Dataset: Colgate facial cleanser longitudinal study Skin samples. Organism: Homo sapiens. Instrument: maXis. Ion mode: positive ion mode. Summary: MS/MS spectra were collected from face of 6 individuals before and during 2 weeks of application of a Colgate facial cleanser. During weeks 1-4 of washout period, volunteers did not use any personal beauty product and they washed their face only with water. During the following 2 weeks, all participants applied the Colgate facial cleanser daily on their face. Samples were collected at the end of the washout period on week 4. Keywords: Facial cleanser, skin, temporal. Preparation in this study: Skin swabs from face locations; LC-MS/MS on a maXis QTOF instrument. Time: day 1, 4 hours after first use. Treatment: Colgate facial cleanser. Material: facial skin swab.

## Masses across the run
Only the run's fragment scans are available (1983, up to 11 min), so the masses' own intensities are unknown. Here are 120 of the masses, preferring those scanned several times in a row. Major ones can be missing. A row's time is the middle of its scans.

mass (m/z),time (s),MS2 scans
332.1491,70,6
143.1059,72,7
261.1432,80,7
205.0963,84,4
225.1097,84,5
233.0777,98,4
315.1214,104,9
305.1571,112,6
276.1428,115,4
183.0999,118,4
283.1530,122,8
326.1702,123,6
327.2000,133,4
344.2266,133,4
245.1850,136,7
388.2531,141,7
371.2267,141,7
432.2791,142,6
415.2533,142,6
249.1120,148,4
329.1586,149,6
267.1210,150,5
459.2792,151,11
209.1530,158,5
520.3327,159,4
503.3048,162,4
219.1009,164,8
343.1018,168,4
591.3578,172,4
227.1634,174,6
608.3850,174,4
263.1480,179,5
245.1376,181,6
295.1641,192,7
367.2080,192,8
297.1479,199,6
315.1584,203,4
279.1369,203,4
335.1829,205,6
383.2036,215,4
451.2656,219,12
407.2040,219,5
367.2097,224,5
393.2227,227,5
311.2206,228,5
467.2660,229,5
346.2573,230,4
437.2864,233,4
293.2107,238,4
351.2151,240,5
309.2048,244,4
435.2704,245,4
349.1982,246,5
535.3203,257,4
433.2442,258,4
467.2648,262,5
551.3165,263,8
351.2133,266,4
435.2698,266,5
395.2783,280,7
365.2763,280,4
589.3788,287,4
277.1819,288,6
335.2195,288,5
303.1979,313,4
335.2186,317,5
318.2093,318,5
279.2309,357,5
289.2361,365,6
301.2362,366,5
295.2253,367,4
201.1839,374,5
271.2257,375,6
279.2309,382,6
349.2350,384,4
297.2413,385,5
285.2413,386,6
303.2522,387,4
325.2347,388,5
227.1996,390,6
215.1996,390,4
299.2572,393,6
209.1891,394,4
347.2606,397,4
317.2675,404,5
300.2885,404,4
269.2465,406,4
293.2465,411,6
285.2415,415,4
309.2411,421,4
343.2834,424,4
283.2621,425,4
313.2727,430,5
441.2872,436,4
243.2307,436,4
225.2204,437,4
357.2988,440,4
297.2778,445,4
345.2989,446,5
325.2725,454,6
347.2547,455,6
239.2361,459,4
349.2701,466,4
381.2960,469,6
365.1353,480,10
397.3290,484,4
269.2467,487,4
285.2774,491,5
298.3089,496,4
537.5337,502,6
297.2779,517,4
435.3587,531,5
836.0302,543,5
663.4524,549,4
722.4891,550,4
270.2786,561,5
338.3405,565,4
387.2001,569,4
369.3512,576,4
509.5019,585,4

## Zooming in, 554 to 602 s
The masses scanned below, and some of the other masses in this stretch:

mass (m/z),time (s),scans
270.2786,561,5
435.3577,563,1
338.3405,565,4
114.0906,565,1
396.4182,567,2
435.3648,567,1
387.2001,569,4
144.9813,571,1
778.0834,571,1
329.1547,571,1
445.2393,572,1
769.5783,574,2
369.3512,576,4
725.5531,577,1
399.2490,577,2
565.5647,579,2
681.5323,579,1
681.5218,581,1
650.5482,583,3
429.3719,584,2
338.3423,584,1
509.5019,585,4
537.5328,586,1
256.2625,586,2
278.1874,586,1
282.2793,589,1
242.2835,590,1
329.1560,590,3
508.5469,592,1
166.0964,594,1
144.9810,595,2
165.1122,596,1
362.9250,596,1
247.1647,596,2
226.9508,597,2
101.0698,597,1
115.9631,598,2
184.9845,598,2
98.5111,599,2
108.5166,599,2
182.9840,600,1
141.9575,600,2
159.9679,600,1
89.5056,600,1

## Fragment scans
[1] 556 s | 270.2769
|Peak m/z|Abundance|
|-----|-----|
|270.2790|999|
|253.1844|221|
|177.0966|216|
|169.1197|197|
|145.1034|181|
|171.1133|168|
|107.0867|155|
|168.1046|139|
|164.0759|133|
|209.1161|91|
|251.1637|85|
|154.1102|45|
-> Ion formula probably C17H36NO+. A better scan would help confirm this.

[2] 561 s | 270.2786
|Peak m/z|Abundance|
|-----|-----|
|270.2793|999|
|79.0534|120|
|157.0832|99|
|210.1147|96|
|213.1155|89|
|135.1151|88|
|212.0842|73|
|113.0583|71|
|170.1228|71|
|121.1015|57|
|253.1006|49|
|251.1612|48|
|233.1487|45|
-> Ion formula probably C17H36NO+. A better scan would help confirm this.

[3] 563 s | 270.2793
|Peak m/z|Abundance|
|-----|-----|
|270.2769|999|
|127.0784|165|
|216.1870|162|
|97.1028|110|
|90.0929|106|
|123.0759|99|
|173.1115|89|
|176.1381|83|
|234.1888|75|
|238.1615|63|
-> Ion formula probably C17H36NO+. A better scan would help confirm this.

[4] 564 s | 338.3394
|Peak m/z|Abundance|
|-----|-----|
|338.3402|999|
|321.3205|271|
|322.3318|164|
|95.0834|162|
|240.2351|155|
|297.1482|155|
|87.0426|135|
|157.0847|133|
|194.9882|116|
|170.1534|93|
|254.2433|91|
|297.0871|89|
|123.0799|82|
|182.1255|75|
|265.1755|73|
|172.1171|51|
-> The ion is C22H44NO+. A better scan would help confirm this.

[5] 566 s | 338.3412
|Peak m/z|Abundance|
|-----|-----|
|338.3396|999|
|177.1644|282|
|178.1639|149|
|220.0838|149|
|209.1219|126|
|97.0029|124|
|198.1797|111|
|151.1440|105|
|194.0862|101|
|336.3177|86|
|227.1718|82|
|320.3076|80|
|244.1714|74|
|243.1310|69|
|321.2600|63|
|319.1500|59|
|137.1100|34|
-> The ion is C22H44NO+. A better scan would help confirm this.

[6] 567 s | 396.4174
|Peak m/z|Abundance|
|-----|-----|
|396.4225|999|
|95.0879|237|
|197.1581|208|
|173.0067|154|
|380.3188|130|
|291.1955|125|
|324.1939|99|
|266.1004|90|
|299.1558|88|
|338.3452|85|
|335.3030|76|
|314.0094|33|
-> Ion formula probably C26H54NO+. A better scan would help confirm this.

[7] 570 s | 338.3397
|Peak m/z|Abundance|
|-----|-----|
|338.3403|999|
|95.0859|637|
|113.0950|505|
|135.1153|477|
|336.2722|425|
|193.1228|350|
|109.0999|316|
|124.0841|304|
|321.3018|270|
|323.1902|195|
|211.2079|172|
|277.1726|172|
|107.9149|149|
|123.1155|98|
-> The ion is C22H44NO+. A better scan would help confirm this.

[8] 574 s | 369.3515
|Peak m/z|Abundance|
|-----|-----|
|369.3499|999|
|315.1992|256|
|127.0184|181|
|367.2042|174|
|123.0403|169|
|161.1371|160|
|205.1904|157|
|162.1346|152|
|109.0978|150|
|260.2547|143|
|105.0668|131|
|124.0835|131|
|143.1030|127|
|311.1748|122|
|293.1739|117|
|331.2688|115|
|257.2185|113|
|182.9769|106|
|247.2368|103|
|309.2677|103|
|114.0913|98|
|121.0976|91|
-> The ion is C27H45+. A better scan would help confirm this. Much of the strong signal is not assigned to this ion.

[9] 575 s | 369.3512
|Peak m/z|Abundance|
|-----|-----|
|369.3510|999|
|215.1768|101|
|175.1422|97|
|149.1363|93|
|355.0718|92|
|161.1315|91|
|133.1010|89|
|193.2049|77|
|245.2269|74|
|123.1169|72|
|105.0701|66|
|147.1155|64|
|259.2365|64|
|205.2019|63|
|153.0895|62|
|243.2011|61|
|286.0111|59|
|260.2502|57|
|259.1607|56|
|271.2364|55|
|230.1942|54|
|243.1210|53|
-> The ion is C27H45+. A better scan would help confirm this.

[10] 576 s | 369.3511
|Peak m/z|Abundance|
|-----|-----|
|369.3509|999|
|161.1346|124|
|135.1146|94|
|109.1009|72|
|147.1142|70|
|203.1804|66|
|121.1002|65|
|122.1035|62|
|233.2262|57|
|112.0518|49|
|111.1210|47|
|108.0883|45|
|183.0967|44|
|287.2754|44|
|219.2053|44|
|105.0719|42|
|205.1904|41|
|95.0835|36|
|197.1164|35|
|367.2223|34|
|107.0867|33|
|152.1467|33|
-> The ion is C27H45+.

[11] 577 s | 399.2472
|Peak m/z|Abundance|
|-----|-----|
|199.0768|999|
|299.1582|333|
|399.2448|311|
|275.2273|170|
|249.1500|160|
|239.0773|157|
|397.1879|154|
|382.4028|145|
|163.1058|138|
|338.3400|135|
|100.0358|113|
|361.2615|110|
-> The ion is C18H40O7P+. A better scan would help confirm this.

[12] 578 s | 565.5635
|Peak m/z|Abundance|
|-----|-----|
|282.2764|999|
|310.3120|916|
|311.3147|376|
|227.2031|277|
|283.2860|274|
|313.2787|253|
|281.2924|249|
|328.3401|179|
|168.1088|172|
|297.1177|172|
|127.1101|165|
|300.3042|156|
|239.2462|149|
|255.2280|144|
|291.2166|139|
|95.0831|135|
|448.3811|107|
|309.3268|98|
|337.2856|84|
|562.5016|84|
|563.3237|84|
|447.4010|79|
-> Tentatively N-[2-(hexadecanoylamino)ethyl]octadecanamide, CCCCCCCCCCCCCCCCCC(=O)NCCNC(=O)CCCCCCCCCCCCCCC or a related isomer (C36H72N2O2, [M+H]+). A better scan would help confirm this.
Peak assignments:
  239.2462 C15H31N2+
  281.2924 C18H37N2+
  282.2764 C18H36NO+
  309.3268 C20H41N2+
  310.3120 C20H40NO+

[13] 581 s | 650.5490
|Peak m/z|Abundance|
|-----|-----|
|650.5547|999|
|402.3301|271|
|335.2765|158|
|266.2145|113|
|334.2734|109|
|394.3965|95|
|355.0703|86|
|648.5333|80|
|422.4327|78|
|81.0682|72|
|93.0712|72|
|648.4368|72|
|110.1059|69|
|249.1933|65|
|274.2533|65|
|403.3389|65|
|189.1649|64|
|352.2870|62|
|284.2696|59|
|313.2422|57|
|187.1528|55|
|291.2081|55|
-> No formula scored well. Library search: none.

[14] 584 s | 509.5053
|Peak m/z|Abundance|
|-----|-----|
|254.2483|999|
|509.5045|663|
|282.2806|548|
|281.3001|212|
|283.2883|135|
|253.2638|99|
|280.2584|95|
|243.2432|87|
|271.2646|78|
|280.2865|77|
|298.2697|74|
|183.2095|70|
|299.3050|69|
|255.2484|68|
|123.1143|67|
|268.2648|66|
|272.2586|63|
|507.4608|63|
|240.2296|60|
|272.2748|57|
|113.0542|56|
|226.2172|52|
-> Ion formula probably C32H65N2O2+. A better scan would help confirm this.
Peak assignments:
  183.2095 C13H27+
  226.2172 C14H28NO+
  243.2432 C14H31N2O+
  253.2638 C16H33N2+
  254.2483 C16H32NO+
  268.2648 C17H34NO+
  271.2646 C17H35O2+
  272.2586 C16H34NO2+
  282.2806 C18H36NO+
  299.3050 C18H39N2O+
  509.5045 C32H65N2O2+ (precursor)
Ranked candidates for C32H64N2O2 [M+H]+:
  0.10 N-[2-(tetradecanoylamino)ethyl]hexadecanamide, CCCCCCCCCCCCCCCC(=O)NCCNC(=O)CCCCCCCCCCCCC
  0.90 other

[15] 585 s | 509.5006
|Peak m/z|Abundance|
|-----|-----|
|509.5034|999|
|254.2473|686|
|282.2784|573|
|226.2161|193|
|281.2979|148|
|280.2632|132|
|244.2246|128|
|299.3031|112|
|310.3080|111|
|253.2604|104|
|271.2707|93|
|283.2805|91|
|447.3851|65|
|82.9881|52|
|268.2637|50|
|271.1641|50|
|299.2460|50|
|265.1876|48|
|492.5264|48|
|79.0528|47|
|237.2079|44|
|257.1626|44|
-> Ion formula probably C32H65N2O2+. A better scan would help confirm this.
Peak assignments:
  79.0528 C6H7+
  226.2161 C14H28NO+
  254.2473 C16H32NO+
  268.2637 C17H34NO+
  280.2632 C18H34NO+
  282.2784 C18H36NO+
  299.3031 C18H39N2O+
  310.3080 C20H40NO+
  509.5034 C32H65N2O2+ (precursor)
Ranked candidates for C32H64N2O2 [M+H]+:
  0.10 N-[2-(tetradecanoylamino)ethyl]hexadecanamide, CCCCCCCCCCCCCCCC(=O)NCCNC(=O)CCCCCCCCCCCCC
  0.90 other

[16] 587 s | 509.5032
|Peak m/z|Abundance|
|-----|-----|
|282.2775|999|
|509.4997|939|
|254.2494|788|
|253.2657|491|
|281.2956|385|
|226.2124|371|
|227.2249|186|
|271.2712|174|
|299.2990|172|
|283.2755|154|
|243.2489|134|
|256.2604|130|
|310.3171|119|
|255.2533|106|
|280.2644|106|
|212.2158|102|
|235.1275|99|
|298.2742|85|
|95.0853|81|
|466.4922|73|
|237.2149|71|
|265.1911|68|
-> Ion formula probably C32H65N2O2+. A better scan would help confirm this.
Peak assignments:
  95.0853 C7H11+
  254.2494 C16H32NO+
  280.2644 C18H34NO+
  281.2956 C18H37N2+
  282.2775 C18H36NO+
  283.2755 C17H35N2O+
  298.2742 C18H36NO2+
  509.4997 C32H65N2O2+ (precursor)
Ranked candidates for C32H64N2O2 [M+H]+:
  0.10 N-[2-(tetradecanoylamino)ethyl]hexadecanamide, CCCCCCCCCCCCCCCC(=O)NCCNC(=O)CCCCCCCCCCCCC
  0.90 other

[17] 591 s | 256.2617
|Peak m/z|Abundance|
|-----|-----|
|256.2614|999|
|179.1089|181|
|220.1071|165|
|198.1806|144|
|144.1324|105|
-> Ion formula probably C16H34NO+.

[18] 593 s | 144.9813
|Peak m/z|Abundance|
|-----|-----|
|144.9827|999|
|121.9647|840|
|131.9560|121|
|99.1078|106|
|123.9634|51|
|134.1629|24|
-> Ion formula probably C2H7ClO3P+. Much of the strong signal is not assigned to this ion.

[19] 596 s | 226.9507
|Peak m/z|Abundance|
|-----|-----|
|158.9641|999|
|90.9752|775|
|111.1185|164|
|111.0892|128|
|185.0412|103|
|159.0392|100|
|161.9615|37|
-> Reads as salt cluster ion.

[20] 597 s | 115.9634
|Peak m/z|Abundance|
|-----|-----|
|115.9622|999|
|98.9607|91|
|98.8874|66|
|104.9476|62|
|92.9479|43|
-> Reads as inorganic or metal-containing ion. A better scan would help confirm this.

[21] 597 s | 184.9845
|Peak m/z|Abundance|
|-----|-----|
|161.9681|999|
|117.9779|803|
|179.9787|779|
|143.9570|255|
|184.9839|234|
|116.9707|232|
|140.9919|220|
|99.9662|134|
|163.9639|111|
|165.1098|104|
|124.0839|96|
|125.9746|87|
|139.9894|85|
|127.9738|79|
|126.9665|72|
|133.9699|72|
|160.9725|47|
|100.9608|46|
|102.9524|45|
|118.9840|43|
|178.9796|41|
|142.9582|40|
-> Reads as inorganic or metal-containing ion.

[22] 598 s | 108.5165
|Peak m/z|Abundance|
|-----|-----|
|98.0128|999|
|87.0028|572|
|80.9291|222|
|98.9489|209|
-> Reads as inorganic or metal-containing ion. A better scan would help confirm this.

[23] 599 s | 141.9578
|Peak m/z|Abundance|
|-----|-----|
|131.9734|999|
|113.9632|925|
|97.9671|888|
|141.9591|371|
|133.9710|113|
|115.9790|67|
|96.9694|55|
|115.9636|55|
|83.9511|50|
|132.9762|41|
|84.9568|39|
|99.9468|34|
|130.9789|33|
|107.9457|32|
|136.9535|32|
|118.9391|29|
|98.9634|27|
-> Reads as inorganic or metal-containing ion.

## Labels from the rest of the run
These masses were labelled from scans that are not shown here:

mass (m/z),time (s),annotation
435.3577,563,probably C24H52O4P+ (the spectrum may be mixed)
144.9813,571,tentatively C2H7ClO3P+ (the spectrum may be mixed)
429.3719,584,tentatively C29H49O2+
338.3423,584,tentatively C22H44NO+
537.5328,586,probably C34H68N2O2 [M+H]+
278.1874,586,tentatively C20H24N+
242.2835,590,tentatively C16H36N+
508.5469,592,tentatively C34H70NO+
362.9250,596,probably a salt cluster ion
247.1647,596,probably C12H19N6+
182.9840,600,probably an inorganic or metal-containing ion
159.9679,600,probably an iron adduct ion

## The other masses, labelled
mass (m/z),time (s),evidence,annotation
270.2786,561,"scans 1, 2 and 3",tentatively C17H36NO+
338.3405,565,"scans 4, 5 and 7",probably C22H44NO+
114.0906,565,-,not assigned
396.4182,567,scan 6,tentatively C26H54NO+
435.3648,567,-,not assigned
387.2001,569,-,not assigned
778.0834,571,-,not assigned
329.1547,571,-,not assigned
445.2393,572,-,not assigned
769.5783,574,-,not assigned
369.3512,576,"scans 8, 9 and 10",probably C27H45+ (the spectrum may be mixed)
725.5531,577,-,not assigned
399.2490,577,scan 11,probably C18H40O7P+
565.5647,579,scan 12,"tentatively N-[2-(hexadecanoylamino)ethyl]octadecanamide or an isomer, C36H72N2O2 [M+H]+, usually a lab contaminant"
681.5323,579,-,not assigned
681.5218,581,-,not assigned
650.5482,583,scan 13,not assigned
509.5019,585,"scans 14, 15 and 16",tentatively C32H65N2O2+
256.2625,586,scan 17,tentatively C16H34NO+
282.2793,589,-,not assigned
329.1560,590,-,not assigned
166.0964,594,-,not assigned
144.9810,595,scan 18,tentatively C2H7ClO3P+ (the spectrum may be mixed)
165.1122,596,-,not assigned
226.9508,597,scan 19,probably a salt cluster ion
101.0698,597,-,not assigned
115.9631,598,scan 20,probably an inorganic or metal-containing ion
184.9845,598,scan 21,probably an inorganic or metal-containing ion
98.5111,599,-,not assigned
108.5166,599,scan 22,probably an inorganic or metal-containing ion
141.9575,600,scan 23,probably an inorganic or metal-containing ion
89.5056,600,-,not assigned